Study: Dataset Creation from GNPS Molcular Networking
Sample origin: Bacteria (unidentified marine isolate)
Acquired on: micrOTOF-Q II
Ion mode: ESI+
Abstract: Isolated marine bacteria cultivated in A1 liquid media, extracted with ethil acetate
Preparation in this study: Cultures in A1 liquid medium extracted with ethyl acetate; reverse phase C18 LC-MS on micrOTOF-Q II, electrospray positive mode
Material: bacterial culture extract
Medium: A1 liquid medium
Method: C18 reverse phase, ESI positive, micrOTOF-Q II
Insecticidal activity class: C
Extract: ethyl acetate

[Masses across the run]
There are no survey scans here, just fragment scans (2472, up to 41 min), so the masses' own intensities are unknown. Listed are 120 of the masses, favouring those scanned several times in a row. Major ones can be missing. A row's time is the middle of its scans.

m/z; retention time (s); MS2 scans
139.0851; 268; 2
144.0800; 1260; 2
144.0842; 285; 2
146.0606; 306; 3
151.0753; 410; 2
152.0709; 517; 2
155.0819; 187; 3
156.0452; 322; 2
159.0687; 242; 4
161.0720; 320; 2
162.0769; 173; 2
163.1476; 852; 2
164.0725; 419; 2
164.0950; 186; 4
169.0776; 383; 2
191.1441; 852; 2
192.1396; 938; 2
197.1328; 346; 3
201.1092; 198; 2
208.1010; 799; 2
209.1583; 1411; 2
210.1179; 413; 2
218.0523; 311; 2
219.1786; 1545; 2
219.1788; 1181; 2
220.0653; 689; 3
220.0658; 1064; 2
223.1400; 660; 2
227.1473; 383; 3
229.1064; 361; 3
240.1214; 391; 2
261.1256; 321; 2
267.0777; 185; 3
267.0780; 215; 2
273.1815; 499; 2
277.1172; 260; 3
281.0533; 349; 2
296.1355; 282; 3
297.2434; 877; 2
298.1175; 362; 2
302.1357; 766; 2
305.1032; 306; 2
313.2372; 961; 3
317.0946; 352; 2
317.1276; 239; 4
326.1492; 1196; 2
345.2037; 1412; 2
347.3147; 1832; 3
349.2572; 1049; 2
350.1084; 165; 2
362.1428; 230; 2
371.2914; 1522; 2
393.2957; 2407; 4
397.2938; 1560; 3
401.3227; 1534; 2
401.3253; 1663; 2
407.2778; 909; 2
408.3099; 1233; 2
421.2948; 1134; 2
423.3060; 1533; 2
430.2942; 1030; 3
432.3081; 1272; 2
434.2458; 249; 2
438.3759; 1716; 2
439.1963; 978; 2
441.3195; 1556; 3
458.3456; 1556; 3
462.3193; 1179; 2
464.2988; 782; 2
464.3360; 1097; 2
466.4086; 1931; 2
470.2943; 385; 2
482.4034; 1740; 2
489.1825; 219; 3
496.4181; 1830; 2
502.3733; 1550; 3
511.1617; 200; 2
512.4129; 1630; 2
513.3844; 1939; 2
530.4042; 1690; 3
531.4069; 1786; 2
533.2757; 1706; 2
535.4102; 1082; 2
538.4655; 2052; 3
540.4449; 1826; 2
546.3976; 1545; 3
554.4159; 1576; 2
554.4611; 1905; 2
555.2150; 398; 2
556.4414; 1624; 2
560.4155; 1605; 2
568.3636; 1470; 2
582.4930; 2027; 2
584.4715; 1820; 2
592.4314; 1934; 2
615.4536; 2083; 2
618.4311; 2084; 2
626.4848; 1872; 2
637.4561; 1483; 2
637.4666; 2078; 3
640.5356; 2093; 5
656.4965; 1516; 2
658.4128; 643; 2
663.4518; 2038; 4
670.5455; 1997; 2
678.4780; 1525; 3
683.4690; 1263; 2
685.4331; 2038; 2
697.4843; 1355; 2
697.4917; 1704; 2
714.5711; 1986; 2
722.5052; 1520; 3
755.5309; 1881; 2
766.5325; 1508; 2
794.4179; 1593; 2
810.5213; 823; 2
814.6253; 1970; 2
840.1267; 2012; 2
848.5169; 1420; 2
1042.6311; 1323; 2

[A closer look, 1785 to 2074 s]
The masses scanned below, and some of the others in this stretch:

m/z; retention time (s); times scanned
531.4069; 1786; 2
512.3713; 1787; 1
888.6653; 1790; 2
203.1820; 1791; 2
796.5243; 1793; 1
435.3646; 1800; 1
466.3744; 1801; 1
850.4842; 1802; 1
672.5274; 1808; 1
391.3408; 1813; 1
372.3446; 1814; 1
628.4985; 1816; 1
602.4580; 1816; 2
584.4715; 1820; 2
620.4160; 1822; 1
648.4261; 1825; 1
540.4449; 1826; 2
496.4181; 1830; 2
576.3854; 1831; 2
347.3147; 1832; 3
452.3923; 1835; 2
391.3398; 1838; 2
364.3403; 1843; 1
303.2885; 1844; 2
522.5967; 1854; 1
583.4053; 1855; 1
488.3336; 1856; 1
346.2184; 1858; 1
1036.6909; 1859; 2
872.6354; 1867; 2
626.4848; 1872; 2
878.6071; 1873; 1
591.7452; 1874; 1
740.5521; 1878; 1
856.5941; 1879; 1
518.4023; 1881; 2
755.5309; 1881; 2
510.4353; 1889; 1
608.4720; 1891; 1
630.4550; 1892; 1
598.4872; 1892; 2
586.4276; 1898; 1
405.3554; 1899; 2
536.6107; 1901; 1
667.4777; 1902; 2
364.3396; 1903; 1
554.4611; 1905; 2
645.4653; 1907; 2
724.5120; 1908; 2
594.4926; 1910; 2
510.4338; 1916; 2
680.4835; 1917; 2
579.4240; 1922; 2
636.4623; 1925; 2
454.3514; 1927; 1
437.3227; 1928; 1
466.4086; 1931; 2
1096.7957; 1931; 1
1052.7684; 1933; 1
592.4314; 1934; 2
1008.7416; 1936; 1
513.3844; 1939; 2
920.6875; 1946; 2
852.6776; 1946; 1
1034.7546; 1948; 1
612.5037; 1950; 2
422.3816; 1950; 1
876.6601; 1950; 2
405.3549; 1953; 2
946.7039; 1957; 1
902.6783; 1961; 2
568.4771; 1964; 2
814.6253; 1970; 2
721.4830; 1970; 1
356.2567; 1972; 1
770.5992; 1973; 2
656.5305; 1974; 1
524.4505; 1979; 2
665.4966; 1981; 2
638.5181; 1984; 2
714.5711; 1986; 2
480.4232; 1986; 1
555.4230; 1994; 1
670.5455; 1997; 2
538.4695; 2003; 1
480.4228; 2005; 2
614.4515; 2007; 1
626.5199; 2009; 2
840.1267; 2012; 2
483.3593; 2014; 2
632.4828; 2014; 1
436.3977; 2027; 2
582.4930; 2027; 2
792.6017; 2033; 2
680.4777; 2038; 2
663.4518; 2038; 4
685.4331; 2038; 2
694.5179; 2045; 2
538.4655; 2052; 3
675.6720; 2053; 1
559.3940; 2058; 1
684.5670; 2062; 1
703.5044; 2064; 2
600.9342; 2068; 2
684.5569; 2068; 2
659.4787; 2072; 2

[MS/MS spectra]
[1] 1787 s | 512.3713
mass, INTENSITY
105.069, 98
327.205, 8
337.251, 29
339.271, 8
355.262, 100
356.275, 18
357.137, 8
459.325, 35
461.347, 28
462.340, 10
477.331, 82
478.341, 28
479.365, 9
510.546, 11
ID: Best ion formula, uncertain: C32H50NO4+.
Peaks: m/z 105.069 C8H9+ | m/z 337.251 C24H33O+ | m/z 355.262 C24H35O2+ | m/z 356.275 C20H38NO4+ | m/z 459.325 C32H43O2+ (loss of 2 H2O + NH3) | m/z 462.340 C31H44NO2+ | m/z 477.331 C32H45O3+ (loss of H2O + NH3)

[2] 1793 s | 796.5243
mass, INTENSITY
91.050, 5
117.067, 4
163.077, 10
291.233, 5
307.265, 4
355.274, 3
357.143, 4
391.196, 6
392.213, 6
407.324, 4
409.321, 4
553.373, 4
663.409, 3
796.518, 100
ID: No confident match or formula.

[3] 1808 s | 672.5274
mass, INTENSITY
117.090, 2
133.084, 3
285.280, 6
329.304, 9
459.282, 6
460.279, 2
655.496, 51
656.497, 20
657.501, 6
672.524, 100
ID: The ion is C34H74NO11+. Class: Organooxygen compounds.
Peaks: m/z 117.090 C6H13O2+ | m/z 133.084 C6H13O3+ | m/z 285.280 C18H37O2+ | m/z 329.304 C20H41O3+ | m/z 459.282 C20H43O11+ | m/z 655.496 C34H71O11+ (loss of NH3) | m/z 672.524 precursor

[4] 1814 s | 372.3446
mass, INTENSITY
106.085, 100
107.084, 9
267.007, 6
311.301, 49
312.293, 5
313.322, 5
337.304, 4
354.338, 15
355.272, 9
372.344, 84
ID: C22H46NO3+; most likely C22H45NO3 as [M+H]+. No structure assigned.
Peaks: m/z 106.085 C4H12NO2+ | m/z 107.084 C8H11+ | m/z 354.338 C22H44NO2+ (loss of H2O) | m/z 372.344 precursor
Candidates for C22H45NO3 [M+H]+, with the chance of each: 31% N,N-bis(2-hydroxyethyl)octadecanamide, CCCCCCCCCCCCCCCCCC(=O)N(CCO)CCO | 11% N-(1,3-dihydroxybutan-2-yl)octadecanamide, CCCCCCCCCCCCCCCCCC(=O)NC(CO)C(C)O | 58% something else

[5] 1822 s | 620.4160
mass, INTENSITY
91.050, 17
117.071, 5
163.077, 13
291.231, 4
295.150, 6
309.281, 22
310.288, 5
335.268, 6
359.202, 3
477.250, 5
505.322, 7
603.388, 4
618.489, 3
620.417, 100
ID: Mass differences fit NH3 to 603.388.

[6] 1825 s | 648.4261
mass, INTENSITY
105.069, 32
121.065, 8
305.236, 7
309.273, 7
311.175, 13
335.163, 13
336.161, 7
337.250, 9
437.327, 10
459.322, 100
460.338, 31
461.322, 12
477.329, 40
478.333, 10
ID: Tentative formulas, best first: C40H58NO6+ 0.22.

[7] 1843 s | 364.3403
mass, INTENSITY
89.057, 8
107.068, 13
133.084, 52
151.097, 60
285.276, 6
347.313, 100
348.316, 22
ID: C20H46NO4+; most likely C20H42O4 as [M+NH4]+. No structure assigned.
Peaks: m/z 151.097 C6H15O4+ | m/z 285.276 C18H37O2+ | m/z 347.313 C20H43O4+ (loss of NH3)
Candidates for C20H42O4 [M+NH4]+, with the chance of each: 47% 2-[2-(2-tetradecoxyethoxy)ethoxy]ethanol, CCCCCCCCCCCCCCOCCOCCOCCO | 53% something else

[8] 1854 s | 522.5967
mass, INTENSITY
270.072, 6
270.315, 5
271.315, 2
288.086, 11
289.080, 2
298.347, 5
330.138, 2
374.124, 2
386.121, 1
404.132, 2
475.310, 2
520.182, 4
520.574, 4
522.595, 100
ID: Best ion formula, uncertain: C36H76N+.

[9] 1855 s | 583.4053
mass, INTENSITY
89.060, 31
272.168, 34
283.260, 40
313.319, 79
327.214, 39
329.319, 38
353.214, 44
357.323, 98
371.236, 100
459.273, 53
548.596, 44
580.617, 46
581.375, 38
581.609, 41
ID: Low-mass fragments fit 89.060 C4H9O2+. Commonly read as 89.060 (polyethylene glycol unit), though other structures fit.

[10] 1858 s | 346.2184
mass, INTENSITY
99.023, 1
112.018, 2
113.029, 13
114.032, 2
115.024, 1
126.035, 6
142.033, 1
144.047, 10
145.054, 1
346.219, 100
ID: Tentative formulas, best first: C21H32NOS+ 0.23.

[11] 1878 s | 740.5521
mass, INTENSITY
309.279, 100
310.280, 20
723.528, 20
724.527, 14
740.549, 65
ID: C38H78NO12+; most likely C38H74O12 as [M+NH4]+. No structure assigned. Class: Fatty Acyls.
Peaks: m/z 309.279 C20H37O2+ | m/z 723.528 C38H75O12+ (loss of NH3) | m/z 740.549 precursor
Candidates for C38H74O12 [M+NH4]+, with the chance of each: 19% CCCCCCCCC=CCCCCCCCC(=O)OCCOCCOCCOCCOCCOCCOCCOCCOCCOCCO (in silico) | 81% something else

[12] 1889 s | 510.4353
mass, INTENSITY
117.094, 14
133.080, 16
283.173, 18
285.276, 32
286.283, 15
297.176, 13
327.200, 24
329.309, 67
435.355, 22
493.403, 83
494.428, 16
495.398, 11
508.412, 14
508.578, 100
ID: Best ion formula, uncertain: C27H60NO7+. The call may need more than this one scan. Some main peaks are unassigned, so the spectrum may be mixed.

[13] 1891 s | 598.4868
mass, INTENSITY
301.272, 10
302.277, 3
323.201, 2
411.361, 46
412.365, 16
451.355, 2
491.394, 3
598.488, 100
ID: Best ion formula, uncertain: C31H68NO9+.

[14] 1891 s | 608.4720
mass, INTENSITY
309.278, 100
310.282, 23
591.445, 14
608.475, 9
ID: C32H66NO9+; most likely C32H62O9 as [M+NH4]+. No structure assigned.
Peaks: m/z 309.278 C20H37O2+ | m/z 591.445 C32H63O9+ (loss of NH3) | m/z 608.475 precursor
Candidates for C32H62O9 [M+NH4]+, with the chance of each: 17% CCCCCCCCC=CCCCCCCCC(=O)OCCOCCOCCOCCOCCOCCOCCO (in silico) | 83% something else

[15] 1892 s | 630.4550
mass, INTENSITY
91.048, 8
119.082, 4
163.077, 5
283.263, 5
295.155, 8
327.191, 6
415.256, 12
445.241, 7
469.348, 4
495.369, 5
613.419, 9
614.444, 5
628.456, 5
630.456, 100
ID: The ion is C32H65NNaO9+. This ion alone may not settle the call.
Peaks: m/z 283.263 C18H35O2+ | m/z 445.241 C20H38NaO9+ | m/z 469.348 C25H50NaO6+ | m/z 495.369 C29H51O6+ | m/z 613.419 C32H62NaO9+ (loss of NH3) | m/z 630.456 precursor

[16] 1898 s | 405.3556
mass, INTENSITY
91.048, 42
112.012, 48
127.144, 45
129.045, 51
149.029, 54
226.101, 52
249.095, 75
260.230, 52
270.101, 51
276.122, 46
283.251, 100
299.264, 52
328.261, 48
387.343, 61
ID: Mass differences fit H2O to 387.343.

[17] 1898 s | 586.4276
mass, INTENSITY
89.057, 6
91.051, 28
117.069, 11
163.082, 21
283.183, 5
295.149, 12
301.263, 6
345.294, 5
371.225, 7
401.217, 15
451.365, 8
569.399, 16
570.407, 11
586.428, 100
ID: The ion is C30H61NNaO8+. This ion alone may not settle the call.
Peaks: m/z 117.069 C9H9+ | m/z 569.399 C30H58NaO8+ (loss of NH3) | m/z 586.428 precursor

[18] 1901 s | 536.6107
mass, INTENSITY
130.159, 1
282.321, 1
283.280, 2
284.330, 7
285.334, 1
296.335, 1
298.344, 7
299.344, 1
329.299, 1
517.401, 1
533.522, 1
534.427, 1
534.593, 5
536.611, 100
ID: Best ion formula, uncertain: C37H78N+.
Peaks: m/z 130.159 C8H20N+ | m/z 284.330 C19H42N+ | m/z 298.344 C20H44N+ | m/z 536.611 precursor
Candidates, with the chance of each: 34% heptadecyl-dimethyl-octadecylazanium, CCCCCCCCCCCCCCCCCC[N+](C)(C)CCCCCCCCCCCCCCCCC as [M]+ | 13% N-methyl-N-octadecyloctadecan-1-amine, CCCCCCCCCCCCCCCCCCN(C)CCCCCCCCCCCCCCCCCC as [M+H]+ | 53% something else

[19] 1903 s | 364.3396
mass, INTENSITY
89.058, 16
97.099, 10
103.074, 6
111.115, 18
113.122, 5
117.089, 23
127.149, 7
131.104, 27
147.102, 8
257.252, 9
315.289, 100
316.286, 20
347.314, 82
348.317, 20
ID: C20H46NO4+; most likely C20H42O4 as [M+NH4]+. No structure assigned.
Peaks: m/z 103.074 C5H11O2+ | m/z 111.115 C8H15+ | m/z 117.089 C6H13O2+ | m/z 127.149 C9H19+ | m/z 147.102 C7H15O3+ | m/z 315.289 C19H39O3+ | m/z 316.286 C18H38NO3+ | m/z 347.314 C20H43O4+ (loss of NH3)

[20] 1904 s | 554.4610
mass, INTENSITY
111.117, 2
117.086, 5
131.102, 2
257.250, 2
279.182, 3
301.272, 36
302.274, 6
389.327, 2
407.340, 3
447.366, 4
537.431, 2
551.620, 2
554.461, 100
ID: C29H64NO8+; most likely C29H60O8 as [M+NH4]+. No structure assigned.
Peaks: m/z 111.117 C8H15+ | m/z 301.272 C18H37O3+ | m/z 537.431 C29H61O8+ (loss of NH3) | m/z 554.461 precursor

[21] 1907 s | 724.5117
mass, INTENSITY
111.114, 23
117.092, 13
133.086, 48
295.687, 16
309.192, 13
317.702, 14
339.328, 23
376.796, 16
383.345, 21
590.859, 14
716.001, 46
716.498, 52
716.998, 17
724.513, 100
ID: Low-mass fragments fit 117.092 C6H13O2+.

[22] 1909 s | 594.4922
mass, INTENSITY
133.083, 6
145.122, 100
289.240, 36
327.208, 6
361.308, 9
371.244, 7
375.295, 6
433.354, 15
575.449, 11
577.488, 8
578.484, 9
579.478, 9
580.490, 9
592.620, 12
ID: The ion is C32H68NO8+. A better scan would help confirm this.
Peaks: m/z 145.122 C8H17O2+ | m/z 433.354 C24H49O6+

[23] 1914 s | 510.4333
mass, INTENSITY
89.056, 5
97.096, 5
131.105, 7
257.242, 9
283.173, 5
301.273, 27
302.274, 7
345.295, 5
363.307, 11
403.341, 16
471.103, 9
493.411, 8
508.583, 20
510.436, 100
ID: Best ion formula, uncertain: C27H60NO7+. A better scan would help confirm this.

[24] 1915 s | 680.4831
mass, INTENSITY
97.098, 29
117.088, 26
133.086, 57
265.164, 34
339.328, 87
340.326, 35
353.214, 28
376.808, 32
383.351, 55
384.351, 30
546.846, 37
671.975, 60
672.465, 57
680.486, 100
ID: Not annotated.

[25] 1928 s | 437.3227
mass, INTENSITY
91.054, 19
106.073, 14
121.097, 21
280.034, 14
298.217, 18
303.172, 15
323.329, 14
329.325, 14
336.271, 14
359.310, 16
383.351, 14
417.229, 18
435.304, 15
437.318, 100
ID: Low-mass fragments fit 91.054 C7H7+. Commonly read as 91.054 (benzyl or tropylium), though other structures fit.

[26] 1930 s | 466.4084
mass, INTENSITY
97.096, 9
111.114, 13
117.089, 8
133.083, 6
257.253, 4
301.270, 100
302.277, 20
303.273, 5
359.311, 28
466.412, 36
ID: C25H56NO6+; most likely C25H52O6 as [M+NH4]+. No structure assigned. Some main peaks are unassigned, so the spectrum may be mixed.

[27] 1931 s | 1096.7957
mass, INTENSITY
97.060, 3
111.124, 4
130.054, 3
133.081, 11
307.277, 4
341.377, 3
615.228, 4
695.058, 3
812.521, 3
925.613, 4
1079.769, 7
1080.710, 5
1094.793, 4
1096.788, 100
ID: The ion is C54H114NO20+. A better scan would help confirm this.

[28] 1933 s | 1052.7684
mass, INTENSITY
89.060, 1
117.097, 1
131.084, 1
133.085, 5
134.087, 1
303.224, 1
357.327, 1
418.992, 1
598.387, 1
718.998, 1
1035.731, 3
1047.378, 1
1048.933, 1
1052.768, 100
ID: Best ion formula, uncertain: C52H110NO19+. A better scan would help confirm this.

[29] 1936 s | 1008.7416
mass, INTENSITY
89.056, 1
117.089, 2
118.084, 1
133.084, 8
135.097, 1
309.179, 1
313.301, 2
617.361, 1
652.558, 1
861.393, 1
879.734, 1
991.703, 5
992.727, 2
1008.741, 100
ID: Best ion formula, uncertain: C50H106NO18+. A better scan would help confirm this.

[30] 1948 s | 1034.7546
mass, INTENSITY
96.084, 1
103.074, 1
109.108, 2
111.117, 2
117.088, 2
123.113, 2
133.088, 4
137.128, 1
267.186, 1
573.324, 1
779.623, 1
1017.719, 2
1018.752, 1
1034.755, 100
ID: Mass differences fit NH3 to 1017.719. Low-mass fragments fit 111.117 C8H15+.

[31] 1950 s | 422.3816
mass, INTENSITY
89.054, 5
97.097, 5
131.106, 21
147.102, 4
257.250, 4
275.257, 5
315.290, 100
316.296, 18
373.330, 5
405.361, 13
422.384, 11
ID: C23H52NO5+; most likely C23H48O5 as [M+NH4]+. No structure assigned. Some main peaks are unassigned, so the spectrum may be mixed.

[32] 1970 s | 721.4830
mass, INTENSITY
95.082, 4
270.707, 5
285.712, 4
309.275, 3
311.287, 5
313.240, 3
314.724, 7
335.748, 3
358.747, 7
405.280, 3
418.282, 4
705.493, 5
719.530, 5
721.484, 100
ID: Best ion formula, uncertain: C36H74KO11+. This ion alone may not settle the call.

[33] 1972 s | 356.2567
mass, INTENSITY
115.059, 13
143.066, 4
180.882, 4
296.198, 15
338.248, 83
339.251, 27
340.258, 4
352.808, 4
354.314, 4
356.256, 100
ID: Tentative formulas, best first: C23H34NO2+ 0.93. If right, neutral C23H33NO2, [M+H]+. Assuming C23H34NO2+: assigned product ions: 338.248 C23H32NO+, 296.198 C20H26NO+.

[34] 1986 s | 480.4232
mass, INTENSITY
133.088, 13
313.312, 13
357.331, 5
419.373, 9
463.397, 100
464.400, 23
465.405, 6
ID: C26H58NO6+; most likely C26H54O6 as [M+NH4]+. No structure assigned.
Peaks: m/z 419.373 C24H51O5+ (loss of C2H7NO) | m/z 463.397 C26H55O6+ (loss of NH3)
Candidates for C26H54O6 [M+NH4]+, with the chance of each: 46% 2-[2-[2-[2-(2-hexadecoxyethoxy)ethoxy]ethoxy]ethoxy]ethanol, CCCCCCCCCCCCCCCCOCCOCCOCCOCCOCCO | 54% something else

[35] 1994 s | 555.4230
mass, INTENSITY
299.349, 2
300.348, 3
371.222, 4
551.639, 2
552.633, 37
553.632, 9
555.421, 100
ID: Best ion formula, uncertain: C30H60NaO7+. This ion alone may not settle the call.

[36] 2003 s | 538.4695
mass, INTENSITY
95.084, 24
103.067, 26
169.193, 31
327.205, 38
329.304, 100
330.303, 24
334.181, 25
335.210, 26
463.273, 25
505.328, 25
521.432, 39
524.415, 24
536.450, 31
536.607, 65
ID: Low-mass fragments fit 169.193 C12H25+.

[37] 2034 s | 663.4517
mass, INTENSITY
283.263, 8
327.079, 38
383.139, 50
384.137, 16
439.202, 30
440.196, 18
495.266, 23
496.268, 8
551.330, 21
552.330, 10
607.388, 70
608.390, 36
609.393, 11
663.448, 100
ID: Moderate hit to Tris(2,4-di-tert-butylphenyl)phosphate, CC(C)(C)c1ccc(OP(=O)(Oc2ccc(C(C)(C)C)cc2C(C)(C)C)Oc2ccc(C(C)(C)C)cc2C(C)(C)C)c(C(C)(C)C)c1; C42H63O4P as [M+H]+. The formula is firmer than the structure.
Peaks: m/z 383.139 C22H24O4P+ | m/z 439.202 C26H32O4P+ | m/z 495.266 C30H40O4P+ | m/z 551.330 C34H48O4P+ | m/z 607.388 C38H56O4P+ (loss of C4H8) | m/z 663.448 precursor

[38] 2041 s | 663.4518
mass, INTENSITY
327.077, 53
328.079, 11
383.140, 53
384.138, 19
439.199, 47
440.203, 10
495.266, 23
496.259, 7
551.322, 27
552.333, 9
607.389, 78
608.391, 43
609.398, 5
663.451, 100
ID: [M+H]+ of C42H63O4P. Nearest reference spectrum Tris(2,4-di-tert-butylphenyl)phosphate, CC(C)(C)c1ccc(OP(=O)(Oc2ccc(C(C)(C)C)cc2C(C)(C)C)Oc2ccc(C(C)(C)C)cc2C(C)(C)C)c(C(C)(C)C)c1; the fit is partial, so an isomer is as likely.
Peaks: m/z 383.140 C22H24O4P+ | m/z 439.199 C26H32O4P+ | m/z 495.266 C30H40O4P+ | m/z 607.389 C38H56O4P+ (loss of C4H8) | m/z 609.398 C38H58O4P+ (loss of C4H6) | m/z 663.451 precursor

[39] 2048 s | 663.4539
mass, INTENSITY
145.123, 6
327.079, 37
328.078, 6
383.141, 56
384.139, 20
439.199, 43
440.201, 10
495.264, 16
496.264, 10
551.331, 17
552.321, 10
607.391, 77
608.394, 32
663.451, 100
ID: [M+H]+ of C42H63O4P. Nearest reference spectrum Tris(2,4-di-tert-butylphenyl)phosphate, C(C)(C)(C)c1cc(C(C)(C)C)ccc1OP(=O)(Oc1ccc(C(C)(C)C)cc1C(C)(C)C)Oc1ccc(C(C)(C)C)cc1C(C)(C)C; the fit is partial, so an isomer is as likely.
Peaks: m/z 383.141 C22H24O4P+ | m/z 439.199 C26H32O4P+ | m/z 495.264 C30H40O4P+ | m/z 551.331 C34H48O4P+ | m/z 607.391 C38H56O4P+ (loss of C4H8) | m/z 663.451 precursor

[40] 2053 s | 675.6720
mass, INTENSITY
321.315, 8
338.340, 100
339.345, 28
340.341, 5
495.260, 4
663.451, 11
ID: The ion is C44H87N2O2+.
Peaks: m/z 321.315 C22H41O+ | m/z 338.340 C22H44NO+

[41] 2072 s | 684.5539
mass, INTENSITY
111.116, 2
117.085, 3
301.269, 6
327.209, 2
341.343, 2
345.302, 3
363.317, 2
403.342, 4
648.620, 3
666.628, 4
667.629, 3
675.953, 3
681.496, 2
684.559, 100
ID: Low-mass fragments fit 111.116 C8H15+.

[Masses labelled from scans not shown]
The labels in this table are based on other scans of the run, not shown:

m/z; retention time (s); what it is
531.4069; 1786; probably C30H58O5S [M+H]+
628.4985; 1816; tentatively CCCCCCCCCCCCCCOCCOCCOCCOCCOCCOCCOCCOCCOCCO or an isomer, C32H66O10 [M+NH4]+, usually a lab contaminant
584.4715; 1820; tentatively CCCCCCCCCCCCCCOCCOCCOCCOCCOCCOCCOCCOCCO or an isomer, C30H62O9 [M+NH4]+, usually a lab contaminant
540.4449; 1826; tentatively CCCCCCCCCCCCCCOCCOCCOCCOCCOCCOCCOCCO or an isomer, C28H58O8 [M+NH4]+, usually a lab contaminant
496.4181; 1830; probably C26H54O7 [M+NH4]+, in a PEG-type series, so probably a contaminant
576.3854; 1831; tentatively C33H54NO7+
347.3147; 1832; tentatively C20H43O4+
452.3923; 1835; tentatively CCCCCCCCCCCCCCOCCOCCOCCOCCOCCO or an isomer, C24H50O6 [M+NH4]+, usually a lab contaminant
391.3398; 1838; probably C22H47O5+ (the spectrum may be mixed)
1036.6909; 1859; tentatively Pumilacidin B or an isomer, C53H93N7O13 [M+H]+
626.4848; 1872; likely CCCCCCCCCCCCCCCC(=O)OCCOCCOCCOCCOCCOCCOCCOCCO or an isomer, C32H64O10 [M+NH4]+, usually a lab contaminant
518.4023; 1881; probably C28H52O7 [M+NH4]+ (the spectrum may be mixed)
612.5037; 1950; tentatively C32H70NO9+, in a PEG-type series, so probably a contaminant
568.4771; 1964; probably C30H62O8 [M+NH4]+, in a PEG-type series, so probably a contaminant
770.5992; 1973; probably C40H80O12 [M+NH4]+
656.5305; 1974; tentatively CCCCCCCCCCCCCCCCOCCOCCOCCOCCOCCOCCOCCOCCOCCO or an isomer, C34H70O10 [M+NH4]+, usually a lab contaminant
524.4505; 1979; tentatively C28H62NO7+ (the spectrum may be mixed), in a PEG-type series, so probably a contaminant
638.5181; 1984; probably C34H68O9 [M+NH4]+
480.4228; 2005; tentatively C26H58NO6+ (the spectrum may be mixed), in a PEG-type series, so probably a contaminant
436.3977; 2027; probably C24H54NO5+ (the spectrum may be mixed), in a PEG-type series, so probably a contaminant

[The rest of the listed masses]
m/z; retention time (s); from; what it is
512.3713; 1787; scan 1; tentatively C32H50NO4+
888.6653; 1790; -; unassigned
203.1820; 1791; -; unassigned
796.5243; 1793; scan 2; unassigned
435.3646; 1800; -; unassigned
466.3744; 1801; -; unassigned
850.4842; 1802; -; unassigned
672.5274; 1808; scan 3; C34H74NO11+
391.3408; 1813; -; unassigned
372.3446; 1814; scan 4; probably C22H45NO3 [M+H]+
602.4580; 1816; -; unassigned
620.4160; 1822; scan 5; unassigned
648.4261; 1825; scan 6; unassigned
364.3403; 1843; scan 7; probably C20H42O4 [M+NH4]+, in a PEG-type series, so probably a contaminant
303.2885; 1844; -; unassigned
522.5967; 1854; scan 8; tentatively C36H76N+
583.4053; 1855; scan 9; unassigned
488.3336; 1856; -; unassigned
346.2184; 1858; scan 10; unassigned
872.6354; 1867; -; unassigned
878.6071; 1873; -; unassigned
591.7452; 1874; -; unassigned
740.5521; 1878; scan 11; probably C38H74O12 [M+NH4]+
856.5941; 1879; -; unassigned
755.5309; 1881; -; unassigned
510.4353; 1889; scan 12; tentatively C27H60NO7+ (the spectrum may be mixed), in a PEG-type series, so probably a contaminant
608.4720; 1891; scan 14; probably C32H62O9 [M+NH4]+
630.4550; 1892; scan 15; probably C32H65NNaO9+
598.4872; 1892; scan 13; tentatively C31H68NO9+, in a PEG-type series, so probably a contaminant
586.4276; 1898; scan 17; probably C30H61NNaO8+
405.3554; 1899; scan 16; unassigned
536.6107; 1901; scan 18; tentatively C37H78N+
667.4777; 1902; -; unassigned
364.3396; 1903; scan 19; probably C20H42O4 [M+NH4]+
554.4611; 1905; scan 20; probably C29H60O8 [M+NH4]+, in a PEG-type series, so probably a contaminant
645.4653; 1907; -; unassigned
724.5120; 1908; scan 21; unassigned
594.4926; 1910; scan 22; probably C32H68NO8+
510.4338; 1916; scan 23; tentatively C27H60NO7+, in a PEG-type series, so probably a contaminant
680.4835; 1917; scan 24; unassigned
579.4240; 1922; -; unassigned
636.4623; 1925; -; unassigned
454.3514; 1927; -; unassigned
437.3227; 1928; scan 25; unassigned
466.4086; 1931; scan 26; probably C25H52O6 [M+NH4]+ (the spectrum may be mixed), in a PEG-type series, so probably a contaminant
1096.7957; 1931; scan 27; probably C54H114NO20+
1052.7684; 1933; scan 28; tentatively C52H110NO19+
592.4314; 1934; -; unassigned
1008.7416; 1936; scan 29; tentatively C50H106NO18+
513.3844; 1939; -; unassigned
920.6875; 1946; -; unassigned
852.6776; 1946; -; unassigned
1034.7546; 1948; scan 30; unassigned
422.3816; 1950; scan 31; probably C23H48O5 [M+NH4]+ (the spectrum may be mixed), in a PEG-type series, so probably a contaminant
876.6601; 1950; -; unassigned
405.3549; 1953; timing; probably [M+H]+ of the molecule that gives 422.3816 (C23H48O5), in a PEG-type series, so probably a contaminant
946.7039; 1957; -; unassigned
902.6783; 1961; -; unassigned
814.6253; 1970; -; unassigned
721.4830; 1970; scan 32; tentatively C36H74KO11+
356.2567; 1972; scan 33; unassigned
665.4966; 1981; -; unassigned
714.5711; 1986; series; probably a PEG-type polymer or detergent, in a series with steps of C2H4O
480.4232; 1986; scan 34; probably C26H54O6 [M+NH4]+, in a PEG-type series, so probably a contaminant
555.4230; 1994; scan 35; tentatively C30H60NaO7+
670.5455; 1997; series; probably a PEG-type polymer or detergent, in a series with steps of C2H4O
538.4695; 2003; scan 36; unassigned
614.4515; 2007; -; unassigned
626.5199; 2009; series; probably a PEG-type polymer or detergent, in a series with steps of C2H4O
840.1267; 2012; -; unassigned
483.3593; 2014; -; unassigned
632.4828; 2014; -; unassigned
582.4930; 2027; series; probably a PEG-type polymer or detergent, in a series with steps of C2H4O
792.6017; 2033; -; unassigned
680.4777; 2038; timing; probably [M+NH4]+ of the molecule that gives 663.4518 (tentatively Tris(2,4-di-tert-butylphenyl)phosphate or an isomer), usually a lab contaminant
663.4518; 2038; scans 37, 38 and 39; tentatively Tris(2,4-di-tert-butylphenyl)phosphate or an isomer, C42H63O4P [M+H]+, usually a lab contaminant
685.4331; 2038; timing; probably [M+Na]+ of the molecule that gives 663.4518 (tentatively Tris(2,4-di-tert-butylphenyl)phosphate or an isomer), usually a lab contaminant
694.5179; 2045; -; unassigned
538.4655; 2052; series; probably a PEG-type polymer or detergent, in a series with steps of C2H4O
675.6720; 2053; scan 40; C44H87N2O2+
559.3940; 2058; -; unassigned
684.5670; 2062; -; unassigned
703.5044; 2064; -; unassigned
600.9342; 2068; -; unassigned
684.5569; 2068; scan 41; unassigned
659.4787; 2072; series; probably a PEG-type polymer or detergent, in a series with steps of C2H4O

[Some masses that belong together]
- At 1950 s, 2 masses probably come from one molecule, C23H48O5, in a PEG-type series, so probably a contaminant: 422.3816 [M+NH4]+ and 405.3549 [M+H]+.
- At 2038 s, 3 masses probably come from one molecule, tentatively Tris(2,4-di-tert-butylphenyl)phosphate or an isomer (C42H63O4P), usually a lab contaminant: 663.4518 [M+H]+, 685.4331 [M+Na]+ and 680.4777 [M+NH4]+.